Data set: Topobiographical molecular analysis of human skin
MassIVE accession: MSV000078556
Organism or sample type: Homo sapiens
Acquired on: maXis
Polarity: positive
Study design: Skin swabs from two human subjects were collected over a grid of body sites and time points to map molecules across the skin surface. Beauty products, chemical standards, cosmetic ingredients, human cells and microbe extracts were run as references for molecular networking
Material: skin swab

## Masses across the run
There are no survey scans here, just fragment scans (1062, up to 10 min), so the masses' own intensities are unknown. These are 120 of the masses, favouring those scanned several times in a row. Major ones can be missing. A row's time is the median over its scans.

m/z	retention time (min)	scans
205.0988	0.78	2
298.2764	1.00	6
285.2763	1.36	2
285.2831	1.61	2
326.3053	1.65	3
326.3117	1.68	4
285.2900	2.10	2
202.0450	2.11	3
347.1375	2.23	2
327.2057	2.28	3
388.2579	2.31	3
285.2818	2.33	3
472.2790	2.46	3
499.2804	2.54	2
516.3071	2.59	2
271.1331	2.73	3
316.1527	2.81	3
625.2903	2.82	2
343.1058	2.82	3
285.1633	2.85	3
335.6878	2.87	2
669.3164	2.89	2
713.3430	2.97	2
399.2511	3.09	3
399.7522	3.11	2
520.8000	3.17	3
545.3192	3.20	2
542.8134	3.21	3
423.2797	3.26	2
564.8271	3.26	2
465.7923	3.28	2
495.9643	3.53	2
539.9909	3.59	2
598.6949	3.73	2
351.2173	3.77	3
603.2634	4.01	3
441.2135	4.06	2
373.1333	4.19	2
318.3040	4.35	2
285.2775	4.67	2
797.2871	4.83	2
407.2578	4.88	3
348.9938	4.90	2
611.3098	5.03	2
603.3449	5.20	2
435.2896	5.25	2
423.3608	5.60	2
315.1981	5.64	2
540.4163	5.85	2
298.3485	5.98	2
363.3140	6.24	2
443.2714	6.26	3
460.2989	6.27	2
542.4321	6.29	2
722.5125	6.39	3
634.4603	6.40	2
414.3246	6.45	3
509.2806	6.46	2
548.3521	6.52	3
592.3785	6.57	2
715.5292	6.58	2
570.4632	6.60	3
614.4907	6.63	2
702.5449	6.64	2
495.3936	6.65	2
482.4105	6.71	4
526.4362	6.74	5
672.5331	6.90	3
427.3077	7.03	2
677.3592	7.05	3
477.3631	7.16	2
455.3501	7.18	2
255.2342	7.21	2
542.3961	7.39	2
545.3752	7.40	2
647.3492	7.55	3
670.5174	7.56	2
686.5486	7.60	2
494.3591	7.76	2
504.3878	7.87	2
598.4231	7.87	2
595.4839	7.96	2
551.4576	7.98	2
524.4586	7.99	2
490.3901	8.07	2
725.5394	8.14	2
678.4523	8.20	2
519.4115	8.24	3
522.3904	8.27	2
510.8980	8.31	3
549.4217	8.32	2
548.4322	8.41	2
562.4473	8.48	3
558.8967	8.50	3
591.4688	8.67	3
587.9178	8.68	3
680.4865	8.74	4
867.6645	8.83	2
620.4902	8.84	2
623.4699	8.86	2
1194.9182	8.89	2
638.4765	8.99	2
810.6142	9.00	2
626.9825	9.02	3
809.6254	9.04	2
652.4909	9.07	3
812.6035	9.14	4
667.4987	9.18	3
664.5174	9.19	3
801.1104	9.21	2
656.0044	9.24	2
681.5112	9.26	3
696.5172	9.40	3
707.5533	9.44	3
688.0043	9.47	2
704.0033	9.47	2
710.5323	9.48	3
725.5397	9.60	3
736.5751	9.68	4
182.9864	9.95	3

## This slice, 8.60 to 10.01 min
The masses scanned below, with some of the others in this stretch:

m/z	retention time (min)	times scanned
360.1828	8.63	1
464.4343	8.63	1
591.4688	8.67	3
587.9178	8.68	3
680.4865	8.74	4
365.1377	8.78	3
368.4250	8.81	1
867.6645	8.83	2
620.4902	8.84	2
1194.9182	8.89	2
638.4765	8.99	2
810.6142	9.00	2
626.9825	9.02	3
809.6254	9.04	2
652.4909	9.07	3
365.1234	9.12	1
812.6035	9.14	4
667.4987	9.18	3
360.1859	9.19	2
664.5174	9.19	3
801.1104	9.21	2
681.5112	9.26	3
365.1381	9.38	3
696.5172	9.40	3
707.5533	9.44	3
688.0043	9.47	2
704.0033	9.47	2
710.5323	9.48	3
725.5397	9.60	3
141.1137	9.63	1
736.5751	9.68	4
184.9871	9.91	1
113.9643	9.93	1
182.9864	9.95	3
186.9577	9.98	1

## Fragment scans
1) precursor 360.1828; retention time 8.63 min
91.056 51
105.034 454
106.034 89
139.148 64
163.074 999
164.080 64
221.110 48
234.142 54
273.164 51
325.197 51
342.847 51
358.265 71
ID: Likely Di(propylene glycol) dibenzoate, CC(COCC(C)OC(=O)c1ccccc1)OC(=O)c1ccccc1 or a close isomer (C20H22O5, [M+NH4]+). Confidence 0.81. Class: Benzene and substituted derivatives.
Structure candidates for C20H22O5 [M+NH4]+, most likely first:
- 34% Di(propylene glycol) dibenzoate, CC(COCC(C)OC(=O)c1ccccc1)OC(=O)c1ccccc1
- 14% 2-(2-benzoyloxypropoxy)propyl benzoate, CC(COC(=O)c1ccccc1)OCC(C)OC(=O)c1ccccc1
- 6% 2-(1-benzoyloxypropan-2-yloxy)propyl benzoate, CC(COC(=O)c1ccccc1)OC(C)COC(=O)c1ccccc1
- 4% 3-(3-benzoyloxypropoxy)propyl benzoate, O=C(OCCCOCCCOC(=O)c1ccccc1)c1ccccc1
- 42% other
Peak formulas, by exact mass:
- 163.074 C10H11O2+ (C10H15NO3 lost)
- 139.148 C10H19+
- 105.034 C7H5O+

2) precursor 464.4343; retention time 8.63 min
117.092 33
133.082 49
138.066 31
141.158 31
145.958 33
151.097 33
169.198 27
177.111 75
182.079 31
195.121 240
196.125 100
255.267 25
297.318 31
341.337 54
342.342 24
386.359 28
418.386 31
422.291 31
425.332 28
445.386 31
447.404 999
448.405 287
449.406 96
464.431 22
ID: [M+NH4]+ of C26H54O5; a weak lead is 2-[2-[2-(2-octadecoxyethoxy)ethoxy]ethoxy]ethanol, CCCCCCCCCCCCCCCCCCOCCOCCOCCOCCO or something close to it. Confidence 0.54. Class: Organooxygen compounds.
Peak formulas, by exact mass:
- 464.431 C26H58NO5+ precursor
- 447.404 C26H55O5+ (NH3 lost)
- 195.121 C8H19O5+

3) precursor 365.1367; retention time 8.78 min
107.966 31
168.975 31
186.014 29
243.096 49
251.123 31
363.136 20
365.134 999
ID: Tentative composition C20H22NaO5+. A better scan would help confirm this.

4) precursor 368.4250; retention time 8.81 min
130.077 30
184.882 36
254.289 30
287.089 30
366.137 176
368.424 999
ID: Tentative composition C25H54N+.

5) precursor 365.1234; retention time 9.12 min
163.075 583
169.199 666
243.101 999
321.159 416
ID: Tentative composition C16H22NaO8+. Another ion of the same compound would help confirm this. Confidence 0.65.
Peak formulas, by exact mass:
- 243.101 C15H15O3+
- 163.075 C10H11O2+

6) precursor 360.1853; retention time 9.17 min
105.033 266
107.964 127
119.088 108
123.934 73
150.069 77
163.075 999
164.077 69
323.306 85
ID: Likely Di(propylene glycol) dibenzoate, CC(COCC(C)OC(=O)c1ccccc1)OC(=O)c1ccccc1 or a close isomer (C20H22O5, [M+NH4]+). Confidence 0.80. Class: Benzene and substituted derivatives.
Structure candidates for C20H22O5 [M+NH4]+, most likely first:
- 33% Di(propylene glycol) dibenzoate, CC(COCC(C)OC(=O)c1ccccc1)OC(=O)c1ccccc1
- 14% 2-(2-benzoyloxypropoxy)propyl benzoate, CC(COC(=O)c1ccccc1)OCC(C)OC(=O)c1ccccc1
- 6% 2-(1-benzoyloxypropan-2-yloxy)propyl benzoate, CC(COC(=O)c1ccccc1)OC(C)COC(=O)c1ccccc1
- 4% 3-(3-benzoyloxypropoxy)propyl benzoate, O=C(OCCCOCCCOC(=O)c1ccccc1)c1ccccc1
- 43% other
Peak formulas, by exact mass:
- 163.075 C10H11O2+ (C10H15NO3 lost)
- 105.033 C7H5O+

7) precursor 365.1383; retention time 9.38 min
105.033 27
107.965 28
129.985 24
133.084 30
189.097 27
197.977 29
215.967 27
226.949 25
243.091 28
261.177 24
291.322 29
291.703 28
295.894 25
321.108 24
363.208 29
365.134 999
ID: Tentative composition C20H22NaO5+. A better scan would help confirm this.

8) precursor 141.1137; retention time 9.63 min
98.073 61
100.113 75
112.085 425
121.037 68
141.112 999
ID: Tentatively Methenamine, C1N2CN3CN1CN(C2)C3 (C6H12N4, [M+H]+). Confidence 0.59.
Structure candidates for C6H12N4 [M+H]+, most likely first:
- 59% Methenamine, C1N2CN3CN1CN(C2)C3
- 7% 1,3,5-triazatricyclo[3.3.1.03,7]nonan-7-amine, NC12CN3CN(CN1C3)C2
- 4% 1,3,5,7-tetrazatricyclo[5.1.1.13,5]decane, C1N2CN1CN1CN(C1)C2
- 30% other
Peak formulas, by exact mass:
- 141.112 C6H13N4+ precursor
- 112.085 C5H10N3+ (CH3N lost)
- 98.073 C4H8N3+ (C2H5N lost)

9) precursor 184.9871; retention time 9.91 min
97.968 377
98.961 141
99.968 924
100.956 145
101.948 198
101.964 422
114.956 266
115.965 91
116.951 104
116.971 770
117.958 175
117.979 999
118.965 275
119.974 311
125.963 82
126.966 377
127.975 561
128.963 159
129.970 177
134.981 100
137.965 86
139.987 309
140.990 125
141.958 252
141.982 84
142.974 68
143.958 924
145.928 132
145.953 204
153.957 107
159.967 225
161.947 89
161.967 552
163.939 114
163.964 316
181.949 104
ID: Reads as inorganic or metal-containing ion. A better scan would help confirm this. Confidence 0.78.

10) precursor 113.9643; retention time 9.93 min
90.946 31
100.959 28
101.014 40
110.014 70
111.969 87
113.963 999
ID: Reads as inorganic or metal-containing ion. A better scan would help confirm this. Confidence 0.59.

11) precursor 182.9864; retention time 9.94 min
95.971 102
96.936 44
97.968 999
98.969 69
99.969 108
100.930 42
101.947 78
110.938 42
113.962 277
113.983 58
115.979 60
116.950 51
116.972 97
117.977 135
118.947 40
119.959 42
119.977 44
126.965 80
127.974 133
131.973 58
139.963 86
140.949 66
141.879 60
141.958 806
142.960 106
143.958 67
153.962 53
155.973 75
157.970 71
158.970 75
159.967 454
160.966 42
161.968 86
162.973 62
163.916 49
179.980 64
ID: Reads as inorganic or metal-containing ion. Confidence 0.80.

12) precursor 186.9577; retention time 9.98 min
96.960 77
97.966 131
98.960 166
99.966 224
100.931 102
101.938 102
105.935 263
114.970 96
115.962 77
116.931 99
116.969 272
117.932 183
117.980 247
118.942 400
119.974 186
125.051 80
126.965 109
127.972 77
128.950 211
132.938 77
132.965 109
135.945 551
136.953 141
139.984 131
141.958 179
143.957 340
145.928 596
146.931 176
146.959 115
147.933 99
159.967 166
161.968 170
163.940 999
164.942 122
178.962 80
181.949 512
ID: Reads as inorganic or metal-containing ion. A better scan would help confirm this. Confidence 0.75.

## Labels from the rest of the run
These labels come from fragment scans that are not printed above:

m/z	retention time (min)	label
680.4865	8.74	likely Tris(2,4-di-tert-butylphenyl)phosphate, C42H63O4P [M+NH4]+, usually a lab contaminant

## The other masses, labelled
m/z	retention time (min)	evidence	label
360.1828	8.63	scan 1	likely Di(propylene glycol) dibenzoate or an isomer, C20H22O5 [M+NH4]+, usually a lab contaminant
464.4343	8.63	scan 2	tentatively 2-[2-[2-(2-octadecoxyethoxy)ethoxy]ethoxy]ethanol or an isomer, C26H54O5 [M+NH4]+, usually a lab contaminant
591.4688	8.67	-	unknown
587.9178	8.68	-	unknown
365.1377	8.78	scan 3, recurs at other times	tentatively C20H22NaO5+ (perhaps background, or a peak's tail)
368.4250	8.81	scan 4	tentatively C25H54N+
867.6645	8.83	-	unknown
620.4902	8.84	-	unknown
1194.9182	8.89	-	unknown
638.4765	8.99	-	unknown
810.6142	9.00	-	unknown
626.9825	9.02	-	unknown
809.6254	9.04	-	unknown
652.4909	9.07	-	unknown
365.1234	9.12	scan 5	tentatively C16H22NaO8+
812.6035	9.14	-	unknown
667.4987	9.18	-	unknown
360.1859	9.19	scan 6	likely Di(propylene glycol) dibenzoate or an isomer, C20H22O5 [M+NH4]+, usually a lab contaminant
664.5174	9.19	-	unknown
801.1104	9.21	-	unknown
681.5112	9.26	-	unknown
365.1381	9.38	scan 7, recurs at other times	tentatively C20H22NaO5+ (perhaps background, or a peak's tail)
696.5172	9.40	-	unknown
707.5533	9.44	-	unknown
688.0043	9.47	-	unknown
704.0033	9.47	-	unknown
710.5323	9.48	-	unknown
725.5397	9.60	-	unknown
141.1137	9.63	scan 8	tentatively Methenamine, C6H12N4 [M+H]+, usually a lab contaminant
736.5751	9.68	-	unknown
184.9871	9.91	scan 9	probably an inorganic or metal-containing ion
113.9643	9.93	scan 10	probably an inorganic or metal-containing ion
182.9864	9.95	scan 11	probably an inorganic or metal-containing ion
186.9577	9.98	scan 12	probably an inorganic or metal-containing ion